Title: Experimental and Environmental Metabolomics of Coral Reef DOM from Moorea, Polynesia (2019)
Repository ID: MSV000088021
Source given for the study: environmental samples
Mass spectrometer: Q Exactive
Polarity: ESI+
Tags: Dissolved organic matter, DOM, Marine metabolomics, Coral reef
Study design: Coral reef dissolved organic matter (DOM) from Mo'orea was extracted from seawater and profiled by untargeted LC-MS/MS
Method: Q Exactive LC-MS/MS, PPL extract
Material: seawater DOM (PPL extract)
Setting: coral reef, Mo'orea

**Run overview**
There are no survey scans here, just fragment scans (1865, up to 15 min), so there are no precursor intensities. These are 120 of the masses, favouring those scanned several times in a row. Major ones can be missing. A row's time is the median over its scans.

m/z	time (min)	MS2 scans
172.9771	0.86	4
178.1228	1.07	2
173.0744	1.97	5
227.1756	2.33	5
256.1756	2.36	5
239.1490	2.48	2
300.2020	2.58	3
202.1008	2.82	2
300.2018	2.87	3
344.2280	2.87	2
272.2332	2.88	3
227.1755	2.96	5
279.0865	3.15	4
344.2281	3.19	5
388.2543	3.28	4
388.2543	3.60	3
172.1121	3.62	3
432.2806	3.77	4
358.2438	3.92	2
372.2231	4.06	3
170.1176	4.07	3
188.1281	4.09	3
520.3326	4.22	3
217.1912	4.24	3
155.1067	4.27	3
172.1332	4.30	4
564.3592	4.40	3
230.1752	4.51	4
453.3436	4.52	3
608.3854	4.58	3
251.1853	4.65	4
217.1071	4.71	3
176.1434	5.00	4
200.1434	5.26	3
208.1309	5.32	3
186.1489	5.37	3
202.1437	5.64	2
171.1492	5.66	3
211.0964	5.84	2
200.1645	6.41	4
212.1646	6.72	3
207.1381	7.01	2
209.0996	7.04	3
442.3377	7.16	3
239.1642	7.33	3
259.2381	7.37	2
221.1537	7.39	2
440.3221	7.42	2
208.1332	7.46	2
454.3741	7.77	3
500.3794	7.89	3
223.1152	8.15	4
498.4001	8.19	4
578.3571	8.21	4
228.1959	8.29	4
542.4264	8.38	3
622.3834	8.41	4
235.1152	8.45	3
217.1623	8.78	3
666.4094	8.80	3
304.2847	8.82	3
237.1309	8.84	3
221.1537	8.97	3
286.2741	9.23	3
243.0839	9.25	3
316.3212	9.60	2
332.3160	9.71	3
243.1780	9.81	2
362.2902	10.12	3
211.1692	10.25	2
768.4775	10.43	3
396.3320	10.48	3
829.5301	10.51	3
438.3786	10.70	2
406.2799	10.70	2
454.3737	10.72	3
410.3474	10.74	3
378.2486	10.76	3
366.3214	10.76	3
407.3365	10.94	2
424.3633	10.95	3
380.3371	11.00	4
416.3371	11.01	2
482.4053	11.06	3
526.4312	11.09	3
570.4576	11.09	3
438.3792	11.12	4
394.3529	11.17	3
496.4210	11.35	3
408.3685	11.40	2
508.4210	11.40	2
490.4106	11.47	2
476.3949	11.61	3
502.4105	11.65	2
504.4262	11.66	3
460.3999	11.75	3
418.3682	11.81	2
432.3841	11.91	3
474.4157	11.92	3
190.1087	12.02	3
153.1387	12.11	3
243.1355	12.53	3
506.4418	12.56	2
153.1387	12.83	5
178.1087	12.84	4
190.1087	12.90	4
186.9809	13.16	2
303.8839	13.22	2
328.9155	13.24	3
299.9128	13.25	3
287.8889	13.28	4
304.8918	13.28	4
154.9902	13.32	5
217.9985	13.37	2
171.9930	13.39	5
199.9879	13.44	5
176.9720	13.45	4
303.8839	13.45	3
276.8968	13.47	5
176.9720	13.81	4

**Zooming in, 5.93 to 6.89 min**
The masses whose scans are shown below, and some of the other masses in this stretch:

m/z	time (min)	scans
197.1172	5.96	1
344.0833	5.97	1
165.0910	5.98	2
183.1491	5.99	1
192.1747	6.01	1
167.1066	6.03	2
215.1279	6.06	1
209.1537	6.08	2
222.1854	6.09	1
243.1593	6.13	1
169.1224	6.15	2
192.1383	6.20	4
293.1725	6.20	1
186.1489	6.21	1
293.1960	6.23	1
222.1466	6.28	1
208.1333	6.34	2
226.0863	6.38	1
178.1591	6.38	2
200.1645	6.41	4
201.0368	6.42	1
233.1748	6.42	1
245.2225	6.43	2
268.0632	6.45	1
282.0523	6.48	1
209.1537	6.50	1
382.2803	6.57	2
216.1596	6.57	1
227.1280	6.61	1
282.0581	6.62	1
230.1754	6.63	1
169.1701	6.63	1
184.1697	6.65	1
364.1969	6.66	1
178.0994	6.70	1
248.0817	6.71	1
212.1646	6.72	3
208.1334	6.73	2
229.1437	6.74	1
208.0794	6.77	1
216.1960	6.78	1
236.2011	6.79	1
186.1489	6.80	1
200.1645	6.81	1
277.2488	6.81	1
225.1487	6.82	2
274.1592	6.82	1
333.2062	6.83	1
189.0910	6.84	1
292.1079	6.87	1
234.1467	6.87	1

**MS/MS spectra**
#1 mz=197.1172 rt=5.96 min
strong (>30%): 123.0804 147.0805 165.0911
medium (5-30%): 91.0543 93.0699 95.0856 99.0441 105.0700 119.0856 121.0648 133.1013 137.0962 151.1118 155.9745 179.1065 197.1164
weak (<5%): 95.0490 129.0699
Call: Ion formula C11H17O3+; adduct and structure open.
Peaks: m/z 197.1164 C11H17O3+ precursor; m/z 179.1065 C11H15O2+ loss of H2O; m/z 165.0911 C10H13O2+ loss of CH4O; m/z 151.1118 C10H15O+ loss of CH2O2; m/z 147.0805 C10H11O+; m/z 137.0962 C9H13O+ loss of C2H4O2; m/z 133.1013 C10H13+ loss of CH2O2 + H2O; m/z 129.0699 C10H9+; m/z 123.0804 C8H11O+ loss of C3H6O2; m/z 121.0648 C8H9O+ loss of C3H8O2; m/z 119.0856 C9H11+ loss of C2H6O3; m/z 105.0700 C8H9+ loss of C3H8O3; m/z 99.0441 C5H7O2+ loss of C6H10O; m/z 95.0856 C7H11+; m/z 95.0490 C6H7O+; m/z 93.0699 C7H9+; m/z 91.0543 C7H7+

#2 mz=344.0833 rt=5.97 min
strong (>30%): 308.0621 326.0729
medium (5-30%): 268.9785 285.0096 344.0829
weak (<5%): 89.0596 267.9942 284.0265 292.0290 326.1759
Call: Mass differences fit H2O to 326.0729, 2 H2O to 308.0621, C3H9N to 285.0096. Candidate ion formulas, none certain: C14H19ClN3O3S+ 0.25; C11H22NO7S2+ 0.12.

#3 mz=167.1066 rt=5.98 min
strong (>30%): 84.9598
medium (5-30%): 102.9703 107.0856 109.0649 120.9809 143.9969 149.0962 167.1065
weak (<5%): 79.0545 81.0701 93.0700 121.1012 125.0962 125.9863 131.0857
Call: Likely formula C10H14O2 ([M+H]+, ion C10H15O2+). Much of the strong signal is not assigned to this ion.

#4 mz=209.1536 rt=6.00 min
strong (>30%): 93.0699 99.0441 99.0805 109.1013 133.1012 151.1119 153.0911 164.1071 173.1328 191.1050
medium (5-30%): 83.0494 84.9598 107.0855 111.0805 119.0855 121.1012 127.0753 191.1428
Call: Ion formula C13H21O2+; adduct and structure open.
Peaks: m/z 191.1428 C13H19O+ loss of H2O; m/z 173.1328 C13H17+ loss of 2 H2O; m/z 153.0911 C9H13O2+ loss of C4H8; m/z 151.1119 C10H15O+ loss of C3H6O; m/z 133.1012 C10H13+ loss of C3H8O2; m/z 127.0753 C7H11O2+ loss of C6H10; m/z 121.1012 C9H13+ loss of C4H8O2; m/z 119.0855 C9H11+ loss of C4H10O2; m/z 111.0805 C7H11O+ loss of C6H10O; m/z 109.1013 C8H13+; m/z 107.0855 C8H11+; m/z 99.0805 C6H11O+; m/z 99.0441 C5H7O2+; m/z 93.0699 C7H9+; m/z 83.0494 C5H7O+

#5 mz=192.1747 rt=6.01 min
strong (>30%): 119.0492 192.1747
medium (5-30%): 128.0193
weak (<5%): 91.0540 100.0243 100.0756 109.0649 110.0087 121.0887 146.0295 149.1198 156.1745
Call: Tentative composition C13H22N+.

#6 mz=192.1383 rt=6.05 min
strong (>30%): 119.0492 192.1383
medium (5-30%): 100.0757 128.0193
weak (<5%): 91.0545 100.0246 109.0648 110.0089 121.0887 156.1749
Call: Ion formula C12H18NO+; adduct and structure open. Class: Benzene and substituted derivatives.
Peaks: m/z 192.1383 C12H18NO+ precursor; m/z 119.0492 C8H7O+ loss of C4H11N; m/z 100.0757 C5H10NO+ loss of C7H8

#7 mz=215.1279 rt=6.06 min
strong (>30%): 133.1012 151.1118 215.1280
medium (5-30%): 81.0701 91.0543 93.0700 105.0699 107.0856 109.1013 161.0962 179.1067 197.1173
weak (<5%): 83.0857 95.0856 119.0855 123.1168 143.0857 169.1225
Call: C11H18O4, [M+H]+: 2-Undecenedioic acid or an isomer (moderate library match). O=C(O)C=CCCCCCCCC(=O)O In shorthand, FA 11:2;O2. Compound class: Lipids and lipid-like molecules / Fatty Acyls.
Peaks: m/z 215.1280 C11H19O4+ precursor; m/z 151.1118 C10H15O+ loss of CH2O2 + H2O; m/z 133.1012 C10H13+; m/z 123.1168 C9H15+ loss of C2H4O4; m/z 109.1013 C8H13+; m/z 107.0856 C8H11+; m/z 105.0699 C8H9+; m/z 93.0700 C7H9+; m/z 91.0543 C7H7+; m/z 81.0701 C6H9+

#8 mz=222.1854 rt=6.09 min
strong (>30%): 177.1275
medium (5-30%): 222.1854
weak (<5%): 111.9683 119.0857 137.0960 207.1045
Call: Ion formula C14H24NO+; adduct and structure open.
Peaks: m/z 222.1854 C14H24NO+ precursor; m/z 177.1275 C12H17O+ loss of C2H7N

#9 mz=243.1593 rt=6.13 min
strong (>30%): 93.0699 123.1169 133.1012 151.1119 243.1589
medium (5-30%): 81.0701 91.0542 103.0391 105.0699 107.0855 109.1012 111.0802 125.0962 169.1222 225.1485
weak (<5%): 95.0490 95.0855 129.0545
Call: Likely formula C13H22O4 ([M+H]+, ion C13H23O4+).
Peaks: m/z 243.1589 C13H23O4+ precursor; m/z 225.1485 C13H21O3+ loss of H2O; m/z 169.1222 C10H17O2+ loss of C3H6O2; m/z 151.1119 C10H15O+ loss of C3H8O3; m/z 133.1012 C10H13+; m/z 129.0545 C6H9O3+; m/z 125.0962 C8H13O+; m/z 123.1169 C9H15+; m/z 111.0802 C7H11O+; m/z 109.1012 C8H13+; m/z 107.0855 C8H11+; m/z 105.0699 C8H9+; m/z 103.0391 C4H7O3+; m/z 95.0855 C7H11+; m/z 93.0699 C7H9+; m/z 91.0542 C7H7+; m/z 81.0701 C6H9+

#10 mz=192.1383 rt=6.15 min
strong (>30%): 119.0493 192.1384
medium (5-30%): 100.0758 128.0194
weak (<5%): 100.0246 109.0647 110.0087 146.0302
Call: Ion formula C12H18NO+; adduct and structure open. Class: Benzene and substituted derivatives.
Peaks: m/z 192.1384 C12H18NO+ precursor; m/z 119.0493 C8H7O+ loss of C4H11N; m/z 100.0758 C5H10NO+ loss of C7H8

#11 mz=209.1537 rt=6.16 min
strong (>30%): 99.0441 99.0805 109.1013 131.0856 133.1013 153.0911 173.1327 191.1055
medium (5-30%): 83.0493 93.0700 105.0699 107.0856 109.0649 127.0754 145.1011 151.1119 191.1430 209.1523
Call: Ion formula C13H21O2+; adduct and structure open.
Peaks: m/z 209.1523 C13H21O2+ precursor; m/z 191.1430 C13H19O+ loss of H2O; m/z 173.1327 C13H17+ loss of 2 H2O; m/z 153.0911 C9H13O2+ loss of C4H8; m/z 151.1119 C10H15O+ loss of C3H6O; m/z 145.1011 C11H13+; m/z 133.1013 C10H13+ loss of C3H8O2; m/z 131.0856 C10H11+; m/z 127.0754 C7H11O2+ loss of C6H10; m/z 109.1013 C8H13+; m/z 109.0649 C7H9O+; m/z 107.0856 C8H11+; m/z 105.0699 C8H9+; m/z 99.0805 C6H11O+; m/z 99.0441 C5H7O2+; m/z 93.0700 C7H9+; m/z 83.0493 C5H7O+

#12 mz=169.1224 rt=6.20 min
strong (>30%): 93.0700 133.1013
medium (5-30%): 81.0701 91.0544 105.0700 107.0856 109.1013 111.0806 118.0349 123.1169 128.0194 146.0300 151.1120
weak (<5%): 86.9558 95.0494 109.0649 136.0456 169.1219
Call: Likely formula C10H16O2 ([M+H]+, ion C10H17O2+).
Peaks: m/z 169.1219 C10H17O2+ precursor; m/z 151.1120 C10H15O+ loss of H2O; m/z 133.1013 C10H13+ loss of 2 H2O; m/z 123.1169 C9H15+ loss of CH2O2; m/z 111.0806 C7H11O+ loss of C3H6O; m/z 109.1013 C8H13+ loss of C2H4O2; m/z 109.0649 C7H9O+ loss of C3H8O; m/z 107.0856 C8H11+ loss of C2H6O2; m/z 105.0700 C8H9+; m/z 93.0700 C7H9+ loss of C3H8O2; m/z 91.0544 C7H7+; m/z 81.0701 C6H9+ loss of C4H8O2

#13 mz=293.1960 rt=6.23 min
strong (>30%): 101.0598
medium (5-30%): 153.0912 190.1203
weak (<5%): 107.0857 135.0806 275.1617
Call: Likely formula C14H28O6 ([M+H]+, ion C14H29O6+).
Peaks: m/z 153.0912 C9H13O2+; m/z 101.0598 C5H9O2+
Structure candidates for C14H28O6 [M+H]+, most likely first: CCC(=O)OCCOCCOCCOCCOC(C)C (in silico): 0.05; CC(=O)OCC(C)OCC(C)OCC(C)OCC(C)O (in silico): 0.04; CC(=O)OC(C)COC(C)COC(C)COC(C)CO (in silico): 0.03; none of these: 0.88

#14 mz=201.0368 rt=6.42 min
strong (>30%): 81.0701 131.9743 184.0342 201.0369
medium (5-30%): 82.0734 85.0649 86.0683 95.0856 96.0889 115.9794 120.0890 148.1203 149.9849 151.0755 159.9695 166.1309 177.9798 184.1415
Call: Ion formula C12H9OS+; adduct and structure open. This scan alone may not settle the call.

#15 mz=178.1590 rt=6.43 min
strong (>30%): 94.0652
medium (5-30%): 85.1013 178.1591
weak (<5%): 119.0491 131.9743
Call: Likely formula C12H19N ([M+H]+, ion C12H20N+). Class: Organonitrogen compounds.
Peaks: m/z 178.1591 C12H20N+ precursor; m/z 94.0652 C6H8N+ loss of C6H12; m/z 85.1013 C6H13+ loss of C6H7N

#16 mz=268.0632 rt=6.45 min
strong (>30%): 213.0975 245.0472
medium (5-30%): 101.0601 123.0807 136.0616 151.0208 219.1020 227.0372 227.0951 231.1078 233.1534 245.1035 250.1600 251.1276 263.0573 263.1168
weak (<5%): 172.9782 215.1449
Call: By mass alone: 136.0616 C5H6N5+, 123.0807 C8H11O+, 101.0601 C5H9O2+.

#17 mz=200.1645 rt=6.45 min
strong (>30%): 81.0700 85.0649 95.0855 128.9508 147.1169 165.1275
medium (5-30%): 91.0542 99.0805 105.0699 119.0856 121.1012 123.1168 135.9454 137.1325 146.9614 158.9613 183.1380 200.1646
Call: Ion formula C11H22NO2+; adduct and structure open.
Peaks: m/z 200.1646 C11H22NO2+ precursor; m/z 183.1380 C11H19O2+ loss of NH3; m/z 165.1275 C11H17O+ loss of H2O + NH3; m/z 147.1169 C11H15+ loss of 2 H2O + NH3; m/z 137.1325 C10H17+ loss of CH5NO2; m/z 123.1168 C9H15+ loss of C2H7NO2; m/z 121.1012 C9H13+; m/z 119.0856 C9H11+; m/z 105.0699 C8H9+; m/z 99.0805 C6H11O+; m/z 95.0855 C7H11+; m/z 91.0542 C7H7+; m/z 85.0649 C5H9O+; m/z 81.0700 C6H9+

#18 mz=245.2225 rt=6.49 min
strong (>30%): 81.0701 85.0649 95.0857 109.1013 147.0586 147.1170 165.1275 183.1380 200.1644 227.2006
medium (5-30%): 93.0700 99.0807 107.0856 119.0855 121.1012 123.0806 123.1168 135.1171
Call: Ion formula C13H29N2O2+; adduct and structure open. This ion alone may not settle the call.
Peaks: m/z 200.1644 C11H22NO2+ loss of C2H7N; m/z 135.1171 C10H15+; m/z 123.1168 C9H15+; m/z 123.0806 C8H11O+; m/z 121.1012 C9H13+; m/z 119.0855 C9H11+; m/z 109.1013 C8H13+; m/z 107.0856 C8H11+; m/z 99.0807 C6H11O+; m/z 95.0857 C7H11+; m/z 93.0700 C7H9+; m/z 85.0649 C5H9O+; m/z 81.0701 C6H9+

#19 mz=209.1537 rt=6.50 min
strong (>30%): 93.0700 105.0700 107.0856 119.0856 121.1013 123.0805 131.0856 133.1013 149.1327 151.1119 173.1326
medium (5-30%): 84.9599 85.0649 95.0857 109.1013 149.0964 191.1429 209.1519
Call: Ion formula C13H21O2+; adduct and structure open.
Peaks: m/z 209.1519 C13H21O2+ precursor; m/z 191.1429 C13H19O+ loss of H2O; m/z 173.1326 C13H17+ loss of 2 H2O; m/z 151.1119 C10H15O+ loss of C3H6O; m/z 149.1327 C11H17+ loss of C2H4O2; m/z 149.0964 C10H13O+ loss of C3H8O; m/z 133.1013 C10H13+ loss of C3H8O2; m/z 131.0856 C10H11+; m/z 123.0805 C8H11O+ loss of C5H10O; m/z 121.1013 C9H13+ loss of C4H8O2; m/z 119.0856 C9H11+ loss of C4H10O2; m/z 109.1013 C8H13+; m/z 107.0856 C8H11+; m/z 105.0700 C8H9+; m/z 95.0857 C7H11+; m/z 93.0700 C7H9+; m/z 85.0649 C5H9O+

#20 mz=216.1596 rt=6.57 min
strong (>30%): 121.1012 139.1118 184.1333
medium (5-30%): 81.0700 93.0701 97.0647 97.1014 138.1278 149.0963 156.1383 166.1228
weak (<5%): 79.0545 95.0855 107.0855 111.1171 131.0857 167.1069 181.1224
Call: Likely formula C11H21NO3 ([M+H]+, ion C11H22NO3+). Class: Fatty Acyls.
Peaks: m/z 184.1333 C10H18NO2+ loss of CH4O; m/z 166.1228 C10H16NO+; m/z 156.1383 C9H18NO+ loss of C2H4O2; m/z 149.0963 C10H13O+; m/z 139.1118 C9H15O+ loss of C2H7NO2; m/z 138.1278 C9H16N+ loss of C2H6O3; m/z 121.1012 C9H13+; m/z 111.1171 C8H15+; m/z 107.0855 C8H11+; m/z 97.1014 C7H13+; m/z 97.0647 C6H9O+; m/z 95.0855 C7H11+; m/z 93.0701 C7H9+; m/z 81.0700 C6H9+

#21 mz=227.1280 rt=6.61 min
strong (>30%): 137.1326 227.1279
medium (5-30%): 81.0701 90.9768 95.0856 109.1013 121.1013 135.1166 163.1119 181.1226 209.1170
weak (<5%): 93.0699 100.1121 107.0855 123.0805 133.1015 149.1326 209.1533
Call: Likely formula C12H18O4 ([M+H]+, ion C12H19O4+).
Peaks: m/z 227.1279 C12H19O4+ precursor; m/z 209.1170 C12H17O3+ loss of H2O; m/z 181.1226 C11H17O2+ loss of CH2O2; m/z 163.1119 C11H15O+ loss of CH2O2 + H2O; m/z 137.1326 C10H17+ loss of C2H2O4; m/z 135.1166 C10H15+ loss of C2H4O4; m/z 121.1013 C9H13+; m/z 109.1013 C8H13+; m/z 95.0856 C7H11+; m/z 93.0699 C7H9+; m/z 81.0701 C6H9+

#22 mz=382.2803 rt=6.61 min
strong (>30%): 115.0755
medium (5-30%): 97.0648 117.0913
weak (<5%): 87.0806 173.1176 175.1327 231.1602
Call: Likely formula C18H36O7 ([M+NH4]+, ion C18H40NO7+). Class: Organooxygen compounds.
Peaks: m/z 173.1176 C9H17O3+; m/z 117.0913 C6H13O2+; m/z 115.0755 C6H11O2+; m/z 97.0648 C6H9O+
Structure candidates for C18H36O7 [M+NH4]+, most likely first: CC(O)COC(C)COC(C)COC(C)COC(C)COCC1CO1 (in silico): 0.07; CC(O)COC(C)COCC(C)OCC(C)OCC1COC(C)(C)O1: 0.04; CC(=O)COCC(C)OCC(C)OCC(C)OCC(C)OCC(C)O (in silico): 0.03; none of these: 0.86

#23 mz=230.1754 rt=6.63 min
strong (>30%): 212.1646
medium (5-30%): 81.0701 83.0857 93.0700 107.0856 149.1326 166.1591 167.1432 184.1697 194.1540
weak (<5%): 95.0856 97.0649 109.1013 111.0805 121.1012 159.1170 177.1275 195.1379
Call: Likely formula C12H23NO3 ([M+H]+, ion C12H24NO3+). Class: Fatty Acyls.
Peaks: m/z 212.1646 C12H22NO2+ loss of H2O; m/z 194.1540 C12H20NO+ loss of 2 H2O; m/z 184.1697 C11H22NO+ loss of CH2O2; m/z 167.1432 C11H19O+ loss of CH5NO2; m/z 166.1591 C11H20N+ loss of CH2O2 + H2O; m/z 149.1326 C11H17+; m/z 121.1012 C9H13+; m/z 107.0856 C8H11+; m/z 93.0700 C7H9+; m/z 83.0857 C6H11+; m/z 81.0701 C6H9+
Structure candidates for C12H23NO3 [M+H]+, most likely first: 12-amino-12-oxododecanoic acid, NC(=O)CCCCCCCCCCC(=O)O (in silico): 0.21; none of these: 0.79

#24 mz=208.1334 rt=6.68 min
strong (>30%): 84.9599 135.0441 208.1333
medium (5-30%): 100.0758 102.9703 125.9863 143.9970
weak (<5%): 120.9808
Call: Ion formula C12H18NO2+; adduct and structure open. Class: Benzene and substituted derivatives.
Peaks: m/z 208.1333 C12H18NO2+ precursor; m/z 135.0441 C8H7O2+ loss of C4H11N; m/z 100.0758 C5H10NO+

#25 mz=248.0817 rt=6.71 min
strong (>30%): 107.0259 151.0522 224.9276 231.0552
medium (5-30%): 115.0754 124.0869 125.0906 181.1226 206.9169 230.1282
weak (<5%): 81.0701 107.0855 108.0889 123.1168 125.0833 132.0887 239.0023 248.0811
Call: Mass differences fit NH3 to 231.0552. By mass alone: 124.0869 C6H10N3+, 115.0754 C6H11O2+.

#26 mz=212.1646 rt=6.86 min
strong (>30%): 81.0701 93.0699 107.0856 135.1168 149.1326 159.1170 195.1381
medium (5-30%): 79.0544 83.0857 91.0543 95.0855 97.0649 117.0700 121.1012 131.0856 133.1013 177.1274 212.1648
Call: Ion formula C12H22NO2+; adduct and structure open.
Peaks: m/z 212.1648 C12H22NO2+ precursor; m/z 195.1381 C12H19O2+ loss of NH3; m/z 177.1274 C12H17O+ loss of H2O + NH3; m/z 159.1170 C12H15+ loss of 2 H2O + NH3; m/z 149.1326 C11H17+ loss of CH5NO2; m/z 135.1168 C10H15+ loss of C2H7NO2; m/z 133.1013 C10H13+; m/z 131.0856 C10H11+; m/z 121.1012 C9H13+ loss of C3H9NO2; m/z 117.0700 C9H9+; m/z 107.0856 C8H11+; m/z 97.0649 C6H9O+; m/z 95.0855 C7H11+; m/z 93.0699 C7H9+; m/z 91.0543 C7H7+; m/z 83.0857 C6H11+; m/z 81.0701 C6H9+; m/z 79.0544 C6H7+

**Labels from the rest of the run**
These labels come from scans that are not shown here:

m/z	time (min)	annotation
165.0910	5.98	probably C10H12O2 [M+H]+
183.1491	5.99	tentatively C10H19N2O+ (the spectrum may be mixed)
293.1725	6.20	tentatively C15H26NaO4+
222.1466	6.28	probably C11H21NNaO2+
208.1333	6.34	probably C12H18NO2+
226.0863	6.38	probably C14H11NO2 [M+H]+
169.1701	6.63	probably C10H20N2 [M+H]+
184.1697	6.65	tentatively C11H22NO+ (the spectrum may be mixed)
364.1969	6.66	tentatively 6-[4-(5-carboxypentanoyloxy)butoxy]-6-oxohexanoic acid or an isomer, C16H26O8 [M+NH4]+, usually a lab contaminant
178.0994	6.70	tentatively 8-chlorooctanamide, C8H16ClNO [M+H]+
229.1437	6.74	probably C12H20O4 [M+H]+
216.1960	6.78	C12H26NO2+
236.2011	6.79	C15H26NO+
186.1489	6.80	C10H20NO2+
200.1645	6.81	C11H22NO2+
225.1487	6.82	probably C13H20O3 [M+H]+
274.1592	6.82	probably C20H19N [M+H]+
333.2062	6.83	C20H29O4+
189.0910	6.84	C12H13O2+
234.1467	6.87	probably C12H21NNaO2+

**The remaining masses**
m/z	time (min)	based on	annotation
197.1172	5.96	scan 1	C11H17O3+
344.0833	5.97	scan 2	unassigned
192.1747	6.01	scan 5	tentatively C13H22N+
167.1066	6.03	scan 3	probably C10H14O2 [M+H]+ (the spectrum may be mixed)
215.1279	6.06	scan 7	tentatively 2-Undecenedioic acid or an isomer, C11H18O4 [M+H]+
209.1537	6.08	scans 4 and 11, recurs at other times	C13H21O2+ (perhaps background, or a peak's tail)
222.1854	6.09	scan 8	C14H24NO+
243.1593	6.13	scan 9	probably C13H22O4 [M+H]+
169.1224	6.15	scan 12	probably C10H16O2 [M+H]+
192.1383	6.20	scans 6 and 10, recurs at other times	C12H18NO+ (perhaps background, or a peak's tail)
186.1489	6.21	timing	probably [M+NH4]+ of the molecule that gives 169.1224 (C10H16O2)
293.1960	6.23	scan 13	probably C14H28O6 [M+H]+
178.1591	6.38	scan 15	probably C12H19N [M+H]+
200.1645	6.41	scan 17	C11H22NO2+
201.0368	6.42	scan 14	probably C12H9OS+
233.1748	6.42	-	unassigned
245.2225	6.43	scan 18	probably C13H29N2O2+
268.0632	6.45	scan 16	unassigned
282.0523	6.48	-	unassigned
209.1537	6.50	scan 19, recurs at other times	C13H21O2+ (perhaps background, or a peak's tail)
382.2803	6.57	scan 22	probably C18H36O7 [M+NH4]+
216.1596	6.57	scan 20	probably C11H21NO3 [M+H]+
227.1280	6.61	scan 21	probably C12H18O4 [M+H]+
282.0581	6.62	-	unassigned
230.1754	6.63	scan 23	probably C12H23NO3 [M+H]+
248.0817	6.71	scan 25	unassigned
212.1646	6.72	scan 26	C12H22NO2+
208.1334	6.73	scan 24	C12H18NO2+
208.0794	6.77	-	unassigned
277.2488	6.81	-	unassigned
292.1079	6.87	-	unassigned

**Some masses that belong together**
- At 6.15 min, 2 masses probably come from one molecule, C10H16O2: 169.1224 [M+H]+ and 186.1489 [M+NH4]+.